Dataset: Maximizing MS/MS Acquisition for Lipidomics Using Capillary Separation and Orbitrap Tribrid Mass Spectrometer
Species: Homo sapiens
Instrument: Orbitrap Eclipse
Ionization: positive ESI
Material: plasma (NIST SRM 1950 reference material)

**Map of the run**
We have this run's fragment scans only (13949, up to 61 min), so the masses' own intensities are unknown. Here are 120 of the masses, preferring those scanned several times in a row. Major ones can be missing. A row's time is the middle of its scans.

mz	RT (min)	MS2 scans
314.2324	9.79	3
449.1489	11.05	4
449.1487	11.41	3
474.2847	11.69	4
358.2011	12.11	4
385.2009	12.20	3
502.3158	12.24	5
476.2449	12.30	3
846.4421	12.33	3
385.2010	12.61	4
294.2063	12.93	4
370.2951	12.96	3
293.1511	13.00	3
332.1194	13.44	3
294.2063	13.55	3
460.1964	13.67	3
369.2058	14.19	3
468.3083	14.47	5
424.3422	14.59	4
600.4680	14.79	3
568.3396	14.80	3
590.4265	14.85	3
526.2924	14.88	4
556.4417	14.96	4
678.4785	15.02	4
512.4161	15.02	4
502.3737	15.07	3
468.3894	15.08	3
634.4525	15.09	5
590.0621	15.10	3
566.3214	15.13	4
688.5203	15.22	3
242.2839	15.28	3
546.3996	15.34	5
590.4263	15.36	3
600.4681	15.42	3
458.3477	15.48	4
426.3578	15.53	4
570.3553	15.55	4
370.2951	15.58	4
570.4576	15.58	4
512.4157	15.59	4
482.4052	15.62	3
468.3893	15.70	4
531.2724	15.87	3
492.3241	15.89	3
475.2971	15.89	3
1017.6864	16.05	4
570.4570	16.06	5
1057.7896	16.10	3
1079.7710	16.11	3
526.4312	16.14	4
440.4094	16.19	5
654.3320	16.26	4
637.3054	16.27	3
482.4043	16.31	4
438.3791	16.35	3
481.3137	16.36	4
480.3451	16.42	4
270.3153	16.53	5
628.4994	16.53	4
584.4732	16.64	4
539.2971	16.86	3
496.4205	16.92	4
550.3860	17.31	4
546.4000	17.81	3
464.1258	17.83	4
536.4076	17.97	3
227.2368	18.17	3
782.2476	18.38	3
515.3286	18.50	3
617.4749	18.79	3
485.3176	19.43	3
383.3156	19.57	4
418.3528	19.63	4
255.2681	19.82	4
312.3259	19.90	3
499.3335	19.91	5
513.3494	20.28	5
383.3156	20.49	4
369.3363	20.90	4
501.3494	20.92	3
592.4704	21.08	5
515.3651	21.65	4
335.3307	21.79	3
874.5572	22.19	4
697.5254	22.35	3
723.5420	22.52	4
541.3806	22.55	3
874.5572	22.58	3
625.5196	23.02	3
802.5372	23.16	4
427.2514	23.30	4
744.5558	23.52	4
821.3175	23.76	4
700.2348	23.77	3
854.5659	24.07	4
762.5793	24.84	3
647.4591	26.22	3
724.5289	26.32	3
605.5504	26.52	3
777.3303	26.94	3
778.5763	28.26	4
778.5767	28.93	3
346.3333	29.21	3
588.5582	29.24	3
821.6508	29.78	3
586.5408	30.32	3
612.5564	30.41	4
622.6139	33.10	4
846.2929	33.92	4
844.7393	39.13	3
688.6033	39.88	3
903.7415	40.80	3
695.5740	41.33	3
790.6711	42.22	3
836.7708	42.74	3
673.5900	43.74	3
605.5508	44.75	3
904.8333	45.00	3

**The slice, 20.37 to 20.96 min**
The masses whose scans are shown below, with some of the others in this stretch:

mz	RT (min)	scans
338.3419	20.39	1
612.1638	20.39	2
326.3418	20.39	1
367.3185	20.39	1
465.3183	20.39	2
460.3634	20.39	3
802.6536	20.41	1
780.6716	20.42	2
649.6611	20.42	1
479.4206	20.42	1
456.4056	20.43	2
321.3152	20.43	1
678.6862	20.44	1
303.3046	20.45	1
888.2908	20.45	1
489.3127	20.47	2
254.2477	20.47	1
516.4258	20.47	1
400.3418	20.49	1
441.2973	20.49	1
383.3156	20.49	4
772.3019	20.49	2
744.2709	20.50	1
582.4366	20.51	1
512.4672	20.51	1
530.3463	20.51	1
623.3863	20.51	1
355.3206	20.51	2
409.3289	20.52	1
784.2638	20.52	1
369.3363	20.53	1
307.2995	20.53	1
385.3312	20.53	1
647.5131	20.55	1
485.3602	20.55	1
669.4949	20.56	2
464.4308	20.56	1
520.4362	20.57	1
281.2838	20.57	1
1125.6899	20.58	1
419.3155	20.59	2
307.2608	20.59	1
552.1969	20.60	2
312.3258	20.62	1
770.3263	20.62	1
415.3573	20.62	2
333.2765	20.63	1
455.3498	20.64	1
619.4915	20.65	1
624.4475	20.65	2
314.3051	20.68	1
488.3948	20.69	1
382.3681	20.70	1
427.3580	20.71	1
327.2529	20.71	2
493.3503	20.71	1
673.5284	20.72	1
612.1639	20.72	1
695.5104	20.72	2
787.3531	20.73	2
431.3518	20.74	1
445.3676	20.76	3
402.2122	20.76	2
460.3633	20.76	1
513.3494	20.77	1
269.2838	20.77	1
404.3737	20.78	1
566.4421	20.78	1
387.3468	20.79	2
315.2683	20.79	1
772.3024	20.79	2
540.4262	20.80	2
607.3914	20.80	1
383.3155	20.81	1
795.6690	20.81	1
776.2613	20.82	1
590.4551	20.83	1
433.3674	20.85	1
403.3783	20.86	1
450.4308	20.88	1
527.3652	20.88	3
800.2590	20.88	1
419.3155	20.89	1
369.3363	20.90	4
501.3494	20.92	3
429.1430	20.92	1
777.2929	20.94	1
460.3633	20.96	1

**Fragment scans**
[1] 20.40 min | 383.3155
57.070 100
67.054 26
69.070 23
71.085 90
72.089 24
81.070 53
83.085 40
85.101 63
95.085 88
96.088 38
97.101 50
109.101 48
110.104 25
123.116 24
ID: The ion is C23H43O4+. Estimated probability 1.00. Likely class: Glycerolipids. Possibly formed in the source.
Fragment ions:
- 57.070 C4H9+
- 67.054 C5H7+
- 69.070 C5H9+
- 71.085 C5H11+
- 81.070 C6H9+
- 83.085 C6H11+
- 85.101 C6H13+
- 95.085 C7H11+
- 97.101 C7H13+
- 109.101 C8H13+
- 123.116 C9H15+

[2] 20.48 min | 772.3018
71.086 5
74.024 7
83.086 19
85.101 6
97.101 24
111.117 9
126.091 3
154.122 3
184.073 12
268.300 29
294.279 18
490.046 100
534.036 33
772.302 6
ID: Low-mass fragments fit 111.117 C8H15+, 97.101 C7H13+, 85.101 C6H13+, 83.086 C6H11+, 74.024 C2H4NO2+. No formula scored well. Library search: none.

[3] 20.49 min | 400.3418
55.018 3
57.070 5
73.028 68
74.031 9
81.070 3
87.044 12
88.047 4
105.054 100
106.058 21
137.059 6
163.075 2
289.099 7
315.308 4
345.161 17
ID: Best ion formula, uncertain: C23H46NO4+. A better scan would help confirm this. Estimated probability 0.87.
Fragment ions:
- 57.070 C4H9+
- 73.028 C3H5O2+
- 87.044 C4H7O2+
- 105.054 C4H9O3+
- 137.059 C8H9O2+

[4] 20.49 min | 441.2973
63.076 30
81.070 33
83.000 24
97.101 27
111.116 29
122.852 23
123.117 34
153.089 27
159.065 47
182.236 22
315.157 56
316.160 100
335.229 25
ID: Best ion formula, uncertain: C26H42NaO4+.

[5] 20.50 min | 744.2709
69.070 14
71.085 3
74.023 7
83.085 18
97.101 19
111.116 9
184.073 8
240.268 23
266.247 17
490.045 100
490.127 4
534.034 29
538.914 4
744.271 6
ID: Ranked ion formulas (unconfirmed): C33H46NO18+, score 0.90. Under C33H46NO18+: assigned product ions: 534.034 C18H16NO18+, 490.045 C17H16NO16+, 266.247 C17H32NO+, 240.268 C16H34N+, 111.116 C8H15+, 97.101 C7H13+, 83.085 C6H11+, 69.070 C5H9+. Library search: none.

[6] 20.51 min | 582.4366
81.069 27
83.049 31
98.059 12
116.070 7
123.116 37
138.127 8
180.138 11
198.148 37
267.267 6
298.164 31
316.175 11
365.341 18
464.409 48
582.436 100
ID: Best ion formula, uncertain: C33H60NO7+. Estimated probability 0.87.
Fragment ions:
- 81.069 C6H9+
- 83.049 C5H7O+
- 98.059 C5H8NO+
- 116.070 C5H10NO2+
- 123.116 C9H15+
- 138.127 C9H16N+
- 180.138 C11H18NO+
- 198.148 C11H20NO2+
- 267.267 C18H35O+
- 298.164 C15H24NO5+
- 316.175 C15H26NO6+
- 365.341 C24H45O2+
- 464.409 C29H54NO3+
- 582.436 C33H60NO7+ precursor

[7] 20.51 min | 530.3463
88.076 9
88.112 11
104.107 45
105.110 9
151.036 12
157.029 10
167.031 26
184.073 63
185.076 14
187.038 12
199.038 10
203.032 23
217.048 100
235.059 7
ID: Low-mass fragments fit 104.107 C5H14NO+, 88.112 C5H14N+, 88.076 C4H10NO+. No formula scored well. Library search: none.

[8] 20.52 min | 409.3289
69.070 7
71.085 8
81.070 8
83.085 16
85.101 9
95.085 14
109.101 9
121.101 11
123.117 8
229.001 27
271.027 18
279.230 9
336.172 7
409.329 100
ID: Low-mass fragments fit 123.117 C9H15+, 121.101 C9H13+, 109.101 C8H13+, 95.085 C7H11+, 85.101 C6H13+, 83.085 C6H11+, 81.070 C6H9+, 71.085 C5H11+, 69.070 C5H9+. No formula scored well. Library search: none.

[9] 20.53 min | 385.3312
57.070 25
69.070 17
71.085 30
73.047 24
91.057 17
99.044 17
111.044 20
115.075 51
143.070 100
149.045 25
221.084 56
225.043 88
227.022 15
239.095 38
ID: Best ion formula, uncertain: C23H45O4+. The call may need more than this one scan.

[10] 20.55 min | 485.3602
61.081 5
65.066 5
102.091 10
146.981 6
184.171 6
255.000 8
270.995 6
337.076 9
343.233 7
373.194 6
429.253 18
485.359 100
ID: The ion is C26H54KO5+. Another ion of the same compound would help confirm this.

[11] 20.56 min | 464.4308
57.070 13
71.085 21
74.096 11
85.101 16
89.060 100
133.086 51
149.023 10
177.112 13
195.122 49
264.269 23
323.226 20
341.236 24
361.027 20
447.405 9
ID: [M+NH4]+ of C26H54O5; a weak lead is 2-[2-[2-(2-octadecoxyethoxy)ethoxy]ethoxy]ethanol, CCCCCCCCCCCCCCCCCCOCCOCCOCCOCCO or something close to it. Estimated probability 0.61. Likely class: Organooxygen compounds.
Fragment ions:
- 57.070 C4H9+
- 71.085 C5H11+
- 85.101 C6H13+
- 195.122 C8H19O5+
- 447.405 C26H55O5+ loss of NH3

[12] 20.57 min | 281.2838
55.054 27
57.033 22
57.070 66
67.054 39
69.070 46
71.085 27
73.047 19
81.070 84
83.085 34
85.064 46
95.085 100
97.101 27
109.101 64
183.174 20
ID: The ion is C19H37O+. Estimated probability 1.00.
Fragment ions:
- 55.054 C4H7+
- 57.033 C3H5O+
- 57.070 C4H9+
- 67.054 C5H7+
- 69.070 C5H9+
- 71.085 C5H11+
- 81.070 C6H9+
- 83.085 C6H11+
- 85.064 C5H9O+
- 95.085 C7H11+
- 97.101 C7H13+
- 109.101 C8H13+
- 183.174 C12H23O+ loss of C7H14

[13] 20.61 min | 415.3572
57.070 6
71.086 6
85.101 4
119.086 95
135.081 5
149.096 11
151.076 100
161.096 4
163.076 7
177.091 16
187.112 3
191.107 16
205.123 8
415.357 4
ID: The ion is C28H47O2+. Estimated probability 0.98.
Fragment ions:
- 57.070 C4H9+
- 71.086 C5H11+
- 85.101 C6H13+
- 119.086 C9H11+
- 135.081 C9H11O+
- 149.096 C10H13O+
- 151.076 C9H11O2+
- 161.096 C11H13O+
- 163.076 C10H11O2+
- 177.091 C11H13O2+
- 191.107 C12H15O2+
- 205.123 C13H17O2+
- 415.357 C28H47O2+ precursor
Candidates for C28H46O2 [M+H]+, with the chance of each:
- 13% CC(C)=CCCC(C)CCCC(C)CCCC1(C)CCc2cc(O)c(C)c(C)c2O1
- 8% CC(=CCCC(C)CCCC1(C)CCc2c(C)c(O)cc(C)c2O1)CCCC(C)C
- 7% CC(=CCC1=CC(=O)C(C)=C(C)C1=O)CCCC(C)CCCC(C)CCCC(C)C
- 72% something else

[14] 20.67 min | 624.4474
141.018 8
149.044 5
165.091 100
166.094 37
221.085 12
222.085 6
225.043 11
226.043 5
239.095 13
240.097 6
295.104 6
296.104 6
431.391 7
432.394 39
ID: Likely formula C35H58O8 ([M+NH4]+, ion C35H62NO8+). Estimated probability 1.00. Likely class: Prenol lipids.
Fragment ions:
- 141.018 C6H5O4+
- 149.044 C5H9O5+
- 165.091 C10H13O2+
- 432.394 C29H52O2+•
Candidates for C35H58O8 [M+NH4]+, with the chance of each:
- 20% Cc1c(C)c2c(c(C)c1OC1OC(C(=O)O)C(O)C(O)C1O)CCC(C)(CCCC(C)CCCC(C)CCCC(C)C)O2 (in silico)
- 80% something else

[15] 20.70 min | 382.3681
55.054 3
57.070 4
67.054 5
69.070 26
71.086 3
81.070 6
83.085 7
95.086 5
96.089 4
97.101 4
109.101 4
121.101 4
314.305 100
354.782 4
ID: The ion is C24H48NO2+. Estimated probability 1.00.
Fragment ions:
- 67.054 C5H7+
- 69.070 C5H9+
- 81.070 C6H9+
- 83.085 C6H11+
- 95.086 C7H11+
- 97.101 C7H13+
- 314.305 C19H40NO2+ loss of C5H8

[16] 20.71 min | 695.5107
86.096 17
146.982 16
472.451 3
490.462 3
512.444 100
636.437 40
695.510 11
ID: Likely formula C37H73N2O6P ([M+Na]+, ion C37H73N2NaO6P+). Estimated probability 0.98. Likely class: Sphingolipids.
Fragment ions:
- 86.096 C5H12N+
- 146.982 C2H5NaO4P+
- 636.437 C34H64NNaO6P+ loss of C3H9N
- 695.510 C37H73N2NaO6P+ precursor

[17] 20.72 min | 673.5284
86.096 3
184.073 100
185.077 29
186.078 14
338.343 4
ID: Elutes with scan 16, and the two masses fit one molecule, C37H73N2O6P, as [M+Na]+ there and [M+H]+ here. Level 3: SM 32:2;O2 | C37H73N2O6P | [M+H]+.
Fragment ions:
- 184.073 C5H15NO4P+

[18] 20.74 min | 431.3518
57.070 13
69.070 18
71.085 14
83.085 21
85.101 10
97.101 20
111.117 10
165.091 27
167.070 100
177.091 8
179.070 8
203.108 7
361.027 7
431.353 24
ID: The ion is C28H47O3+. Estimated probability 0.99.
Fragment ions:
- 57.070 C4H9+
- 69.070 C5H9+
- 71.085 C5H11+
- 83.085 C6H11+
- 85.101 C6H13+
- 97.101 C7H13+
- 111.117 C8H15+
- 165.091 C10H13O2+
- 167.070 C9H11O3+
- 177.091 C11H13O2+
- 179.070 C10H11O3+
- 431.353 C28H47O3+ precursor
Candidates for C28H46O3 [M+H]+, with the chance of each:
- 11% CC(=CCC1=C(O)C(C)=C(C)C(=O)C1=O)CCCC(C)CCCC(C)CCCC(C)C
- 6% CC1=C(C)C2=C(CCC(C)(CCCC(C)CCCC(C)CCCC(C)C)O2)C(=O)C1=O
- 3% COC1=C(CC=C(C)CCCC(C)CCCC(C)CCCC(C)C)C(=O)C(C)=CC1=O
- 3% Cc1c(O)cc2c(c1C=O)OC(C)(CCCC(C)CCCC(C)CCCC(C)C)CC2
- 3% COC1=CC(=O)C(C)=C(CC=C(C)CCCC(C)CCCC(C)CCCC(C)C)C1=O (in silico)
- 74% something else

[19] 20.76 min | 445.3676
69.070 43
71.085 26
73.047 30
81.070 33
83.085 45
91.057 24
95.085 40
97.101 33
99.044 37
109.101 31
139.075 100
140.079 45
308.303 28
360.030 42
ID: Best ion formula, uncertain: C29H49O3+. Estimated probability 0.77.
Fragment ions:
- 69.070 C5H9+
- 71.085 C5H11+
- 81.070 C6H9+
- 83.085 C6H11+
- 95.085 C7H11+
- 97.101 C7H13+
- 99.044 C5H7O2+
- 109.101 C8H13+
- 139.075 C8H11O2+
Candidates for C29H48O3 [M+H]+, with the chance of each:
- 19% CC(=O)OC1CCC2(C)C3CCC4(C)C(C(C)CCCC(C)C)CCC4C3CC3OC32C1
- 8% CC(C)CCCC(C)C1CCC2C3CC4OC45CC4(CCC5(C)C3CCC12C)OCCO4
- 73% something else

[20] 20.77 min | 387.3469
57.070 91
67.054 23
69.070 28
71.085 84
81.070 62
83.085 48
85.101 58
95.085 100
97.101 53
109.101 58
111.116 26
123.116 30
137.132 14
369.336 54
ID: Tentatively the lipid MG 20:0 (C23H46O4, [M+H]+). Estimated probability 0.65.
Fragment ions:
- 57.070 C4H9+
- 67.054 C5H7+
- 69.070 C5H9+
- 71.085 C5H11+
- 81.070 C6H9+
- 83.085 C6H11+
- 85.101 C6H13+
- 95.085 C7H11+
- 97.101 C7H13+
- 109.101 C8H13+
- 111.116 C8H15+
- 123.116 C9H15+
- 137.132 C10H17+
- 369.336 C23H45O3+ loss of H2O

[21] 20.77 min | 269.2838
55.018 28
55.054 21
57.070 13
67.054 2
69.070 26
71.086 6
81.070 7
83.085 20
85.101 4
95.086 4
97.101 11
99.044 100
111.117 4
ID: Best ion formula, uncertain: C18H37O+.

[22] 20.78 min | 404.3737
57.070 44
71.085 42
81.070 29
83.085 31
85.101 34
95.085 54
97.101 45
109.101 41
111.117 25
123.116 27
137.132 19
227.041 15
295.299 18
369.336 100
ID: Appears at about the same time as scan 20, and the two masses fit one molecule, C23H46O4, as [M+H]+ there and [M+NH4]+ here. Tentative: MG 20:0 (C23H46O4, [M+NH4]+). Belongs to monoacylglycerol.
Fragment ions:
- 71.085 C5H11+
- 81.070 C6H9+
- 83.085 C6H11+
- 85.101 C6H13+
- 95.085 C7H11+
- 97.101 C7H13+
- 109.101 C8H13+
- 123.116 C9H15+
- 369.336 C23H45O3+ loss of H2O + NH3

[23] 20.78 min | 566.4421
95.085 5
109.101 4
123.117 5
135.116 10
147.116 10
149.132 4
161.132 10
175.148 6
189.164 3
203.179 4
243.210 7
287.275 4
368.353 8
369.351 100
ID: [M+NH4]+ of C33H56O6; a weak lead is cholesteryl galactoside, CC(C)CCCC(C)C1CCC2C3CC=C4CC(OC5OC(CO)C(O)C(O)C5O)CCC4(C)C3CCC12C or something close to it. Estimated probability 0.52. Likely class: Steroids and steroid derivatives.
Fragment ions:
- 95.085 C7H11+
- 109.101 C8H13+
- 123.117 C9H15+
- 135.116 C10H15+
- 147.116 C11H15+
- 161.132 C12H17+
- 175.148 C13H19+
- 243.210 C18H27+
- 369.351 C27H45+
Candidates for C33H56O6 [M+NH4]+, with the chance of each:
- 40% cholesteryl galactoside, CC(C)CCCC(C)C1CCC2C3CC=C4CC(OC5OC(CO)C(O)C(O)C5O)CCC4(C)C3CCC12C
- 4% CC(C)CCCC(C)C1CCC2C3CC=C4C(OC5OC(CO)C(O)C(O)C5O)CCCC4(C)C3CCC12C
- 3% CC(C)CCCC(C)C1CCC2C3CC=C4CC(OCC(=O)OC(CO)(CO)CO)CCC4(C)C3CCC12C
- 53% something else

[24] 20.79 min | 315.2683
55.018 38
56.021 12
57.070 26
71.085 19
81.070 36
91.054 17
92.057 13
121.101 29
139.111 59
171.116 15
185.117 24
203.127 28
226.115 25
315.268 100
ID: Best ion formula, uncertain: C22H35O+. Estimated probability 0.59.
Fragment ions:
- 55.018 C3H3O+
- 57.070 C4H9+
- 71.085 C5H11+
- 81.070 C6H9+
- 91.054 C7H7+
- 121.101 C9H13+
- 139.111 C9H15O+
- 171.116 C13H15+
- 315.268 C22H35O+ precursor

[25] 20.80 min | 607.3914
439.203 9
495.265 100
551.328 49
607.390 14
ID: Likely formula C38H55O4P ([M+H]+, ion C38H56O4P+). Estimated probability 0.87. Likely class: Organic phosphoric acids and derivatives.
Fragment ions:
- 439.203 C26H32O4P+
- 495.265 C30H40O4P+
- 551.328 C34H48O4P+ loss of C4H8
- 607.390 C38H56O4P+ precursor
Candidates for C38H55O4P [M+H]+, with the chance of each:
- 16% CC(C)(C)c1ccc(OP(=O)(Oc2ccc(C(C)(C)C)cc2C(C)(C)C)Oc2ccc(C(C)(C)C)cc2C(C)(C)C)cc1 (in silico)
- 4% (2-tert-butylphenyl) bis(2,4-ditert-butylphenyl) phosphate, CC(C)(C)c1ccc(OP(=O)(Oc2ccccc2C(C)(C)C)Oc2ccc(C(C)(C)C)cc2C(C)(C)C)c(C(C)(C)C)c1
- 80% something else

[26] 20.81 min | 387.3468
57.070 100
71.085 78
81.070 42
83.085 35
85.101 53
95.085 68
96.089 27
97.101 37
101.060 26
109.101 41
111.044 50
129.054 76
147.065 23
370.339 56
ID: Likely the lipid MG 20:0 (C23H46O4, [M+H]+). Estimated probability 0.82.
Fragment ions:
- 57.070 C4H9+
- 71.085 C5H11+
- 81.070 C6H9+
- 83.085 C6H11+
- 85.101 C6H13+
- 95.085 C7H11+
- 97.101 C7H13+
- 101.060 C5H9O2+
- 109.101 C8H13+
- 111.044 C6H7O2+
- 129.054 C6H9O3+
- 147.065 C6H11O4+

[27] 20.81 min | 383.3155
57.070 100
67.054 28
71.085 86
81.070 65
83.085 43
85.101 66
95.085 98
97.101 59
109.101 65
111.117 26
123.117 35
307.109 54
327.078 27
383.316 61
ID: Likely formula C23H44O5 ([M+H-H2O]+, ion C23H43O4+). Estimated probability 0.74. Likely class: Glycerolipids.
Fragment ions:
- 57.070 C4H9+
- 67.054 C5H7+
- 71.085 C5H11+
- 81.070 C6H9+
- 83.085 C6H11+
- 85.101 C6H13+
- 95.085 C7H11+
- 97.101 C7H13+
- 109.101 C8H13+
- 111.117 C8H15+
- 123.117 C9H15+
- 383.316 C23H43O4+ precursor

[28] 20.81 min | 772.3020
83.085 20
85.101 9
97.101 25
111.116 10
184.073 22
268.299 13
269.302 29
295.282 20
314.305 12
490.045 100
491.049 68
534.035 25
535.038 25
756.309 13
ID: Low-mass fragments fit 111.116 C8H15+, 97.101 C7H13+, 85.101 C6H13+, 83.085 C6H11+. No formula scored well. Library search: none.

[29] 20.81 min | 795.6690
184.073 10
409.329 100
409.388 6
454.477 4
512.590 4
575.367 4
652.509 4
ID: Elutes with scan 26, and the two masses fit one molecule, C23H46O4, as [M+H]+ there and [2M+Na]+ here. Likely the lipid MG 20:0 (C23H46O4, [2M+Na]+). Another ion of the same compound would help confirm this. Estimated probability 0.80.

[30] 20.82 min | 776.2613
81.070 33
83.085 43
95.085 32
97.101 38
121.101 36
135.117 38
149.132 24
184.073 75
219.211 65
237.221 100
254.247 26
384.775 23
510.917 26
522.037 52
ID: Low-mass fragments fit 149.132 C11H17+, 135.117 C10H15+, 121.101 C9H13+, 97.101 C7H13+, 95.085 C7H11+, 83.085 C6H11+, 81.070 C6H9+. No formula scored well. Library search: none.

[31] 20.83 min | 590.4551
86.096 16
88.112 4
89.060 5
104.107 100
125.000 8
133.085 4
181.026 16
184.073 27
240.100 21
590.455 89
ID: The ion is C32H65NO6P+. Estimated probability 0.98. Likely class: Glycerophospholipids.
Fragment ions:
- 86.096 C5H12N+
- 104.107 C5H14NO+
- 125.000 C2H6O4P+
- 181.026 C5H10O5P+
- 184.073 C5H15NO4P+
- 240.100 C8H19NO5P+
- 590.455 C32H65NO6P+ precursor

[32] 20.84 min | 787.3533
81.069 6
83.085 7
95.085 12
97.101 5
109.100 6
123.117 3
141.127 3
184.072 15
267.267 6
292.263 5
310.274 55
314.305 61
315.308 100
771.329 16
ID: Low-mass fragments fit 109.100 C8H13+, 95.085 C7H11+, 83.085 C6H11+, 81.069 C6H9+. No formula scored well. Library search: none.

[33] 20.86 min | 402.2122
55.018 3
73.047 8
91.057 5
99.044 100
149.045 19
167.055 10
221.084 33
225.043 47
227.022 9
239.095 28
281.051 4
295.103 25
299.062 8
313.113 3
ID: Likely siloxane background ion. Estimated probability 0.95.

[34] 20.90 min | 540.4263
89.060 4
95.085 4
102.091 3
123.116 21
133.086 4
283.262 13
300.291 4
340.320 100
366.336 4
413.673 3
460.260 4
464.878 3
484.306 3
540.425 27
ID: The ion is C31H58NO6+. Estimated probability 0.99. Likely class: Fatty Acyls.
Fragment ions:
- 123.116 C9H15+
- 283.262 C18H35O2+
- 340.320 C21H42NO2+
- 366.336 C23H44NO2+
- 540.425 C31H58NO6+ precursor

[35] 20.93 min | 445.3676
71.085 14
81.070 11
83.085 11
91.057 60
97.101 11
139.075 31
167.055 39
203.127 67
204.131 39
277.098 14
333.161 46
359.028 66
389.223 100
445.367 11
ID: Best ion formula, uncertain: C29H49O3+. A better scan would help confirm this. Some main peaks are unassigned, so the spectrum may be mixed.

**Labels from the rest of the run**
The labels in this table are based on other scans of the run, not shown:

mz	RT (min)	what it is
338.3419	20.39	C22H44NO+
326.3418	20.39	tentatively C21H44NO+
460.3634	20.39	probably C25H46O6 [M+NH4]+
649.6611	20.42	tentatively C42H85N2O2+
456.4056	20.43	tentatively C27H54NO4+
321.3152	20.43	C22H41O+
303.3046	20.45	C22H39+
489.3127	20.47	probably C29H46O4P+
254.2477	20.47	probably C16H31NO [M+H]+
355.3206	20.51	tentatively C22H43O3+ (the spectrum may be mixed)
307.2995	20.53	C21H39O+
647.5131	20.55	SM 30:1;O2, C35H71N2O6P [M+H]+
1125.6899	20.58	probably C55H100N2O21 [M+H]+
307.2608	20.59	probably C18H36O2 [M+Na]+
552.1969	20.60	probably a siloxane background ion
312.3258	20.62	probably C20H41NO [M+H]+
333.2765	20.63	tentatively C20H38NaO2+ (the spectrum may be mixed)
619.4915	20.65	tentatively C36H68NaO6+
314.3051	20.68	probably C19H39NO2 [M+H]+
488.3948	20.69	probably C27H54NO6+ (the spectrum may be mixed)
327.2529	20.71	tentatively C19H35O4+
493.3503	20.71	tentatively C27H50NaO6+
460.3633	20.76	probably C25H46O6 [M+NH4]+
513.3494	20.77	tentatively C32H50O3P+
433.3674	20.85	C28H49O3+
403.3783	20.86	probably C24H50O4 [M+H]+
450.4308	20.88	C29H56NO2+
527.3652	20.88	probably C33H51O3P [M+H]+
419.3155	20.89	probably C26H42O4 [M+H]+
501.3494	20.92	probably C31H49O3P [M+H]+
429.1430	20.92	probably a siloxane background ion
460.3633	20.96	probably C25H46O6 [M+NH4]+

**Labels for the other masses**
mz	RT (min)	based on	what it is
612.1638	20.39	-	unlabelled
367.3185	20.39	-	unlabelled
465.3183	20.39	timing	probably [M+Na]+ of the molecule that gives 460.3634 (C25H46O6)
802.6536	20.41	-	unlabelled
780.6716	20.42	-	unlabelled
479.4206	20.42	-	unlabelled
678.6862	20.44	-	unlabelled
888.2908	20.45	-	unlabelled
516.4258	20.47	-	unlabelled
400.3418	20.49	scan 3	tentatively C23H46NO4+
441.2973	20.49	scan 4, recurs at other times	tentatively C26H42NaO4+ (perhaps background, or a peak's tail)
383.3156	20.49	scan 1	C23H43O4+
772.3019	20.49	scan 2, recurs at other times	unlabelled (perhaps background, or a peak's tail)
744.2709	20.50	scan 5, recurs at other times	unlabelled (perhaps background, or a peak's tail)
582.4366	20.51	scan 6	tentatively C33H60NO7+
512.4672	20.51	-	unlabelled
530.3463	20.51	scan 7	unlabelled
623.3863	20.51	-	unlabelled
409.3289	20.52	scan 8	unlabelled
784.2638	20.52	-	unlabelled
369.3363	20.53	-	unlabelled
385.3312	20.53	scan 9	tentatively C23H45O4+
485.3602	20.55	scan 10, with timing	probably [M+K]+ of the molecule that gives 464.4308 (C26H54O5), usually a lab contaminant
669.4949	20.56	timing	probably [M+Na]+ of the molecule that gives 647.5131 (SM 30:1;O2)
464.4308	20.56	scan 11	tentatively 2-[2-[2-(2-octadecoxyethoxy)ethoxy]ethoxy]ethanol or an isomer, C26H54O5 [M+NH4]+, usually a lab contaminant
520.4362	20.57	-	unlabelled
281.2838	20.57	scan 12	C19H37O+
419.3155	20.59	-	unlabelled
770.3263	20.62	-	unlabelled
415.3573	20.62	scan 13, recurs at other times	C28H47O2+ (perhaps background, or a peak's tail)
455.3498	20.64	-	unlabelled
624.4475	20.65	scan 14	probably C35H58O8 [M+NH4]+
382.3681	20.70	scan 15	C24H48NO2+
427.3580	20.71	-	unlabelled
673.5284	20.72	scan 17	SM 32:2;O2, C37H73N2O6P [M+H]+
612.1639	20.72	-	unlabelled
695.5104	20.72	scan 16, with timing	probably [M+Na]+ of the molecule that gives 673.5284 (SM 32:2;O2)
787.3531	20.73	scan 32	unlabelled
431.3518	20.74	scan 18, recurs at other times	C28H47O3+ (perhaps background, or a peak's tail)
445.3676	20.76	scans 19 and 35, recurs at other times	tentatively C29H49O3+ (perhaps background, or a peak's tail)
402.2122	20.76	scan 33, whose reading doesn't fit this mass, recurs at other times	unlabelled (perhaps background, or a peak's tail)
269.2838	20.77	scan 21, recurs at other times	tentatively C18H37O+ (perhaps background, or a peak's tail)
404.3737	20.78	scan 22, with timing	probably [M+NH4]+ of the molecule that gives 387.3468 (likely MG 20:0)
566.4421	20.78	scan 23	tentatively cholesteryl galactoside or an isomer, C33H56O6 [M+NH4]+
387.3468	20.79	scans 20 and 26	likely MG 20:0, C23H46O4 [M+H]+
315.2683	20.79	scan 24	tentatively C22H35O+
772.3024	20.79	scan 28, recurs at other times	unlabelled (perhaps background, or a peak's tail)
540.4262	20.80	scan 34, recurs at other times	C31H58NO6+ (perhaps background, or a peak's tail)
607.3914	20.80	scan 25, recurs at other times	probably C38H55O4P [M+H]+ (perhaps background, or a peak's tail)
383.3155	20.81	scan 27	probably C23H44O5 [M+H-H2O]+
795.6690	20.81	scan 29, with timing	probably [2M+Na]+ of the molecule that gives 387.3468 (likely MG 20:0)
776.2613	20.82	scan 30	unlabelled
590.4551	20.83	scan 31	C32H65NO6P+
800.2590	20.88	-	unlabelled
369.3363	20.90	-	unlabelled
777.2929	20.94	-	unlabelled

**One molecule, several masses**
- At 20.39 min, 2 masses probably come from one molecule, C25H46O6: 460.3634 [M+NH4]+ and 465.3183 [M+Na]+.
- At 20.55 min, 2 masses probably come from one molecule, SM 30:1;O2 (C35H71N2O6P): 647.5131 [M+H]+ and 669.4949 [M+Na]+.
- At 20.56 min, 2 masses probably come from one molecule, tentatively 2-[2-[2-(2-octadecoxyethoxy)ethoxy]ethoxy]ethanol or an isomer (C26H54O5), usually a lab contaminant: 464.4308 [M+NH4]+ and 485.3602 [M+K]+.
- At 20.72 min, 2 masses probably come from one molecule, SM 32:2;O2 (C37H73N2O6P): 673.5284 [M+H]+ and 695.5104 [M+Na]+.
- At 20.79 min, 3 masses probably come from one molecule, likely MG 20:0 (C23H46O4): 387.3468 [M+H]+, 404.3737 [M+NH4]+ and 795.6690 [2M+Na]+.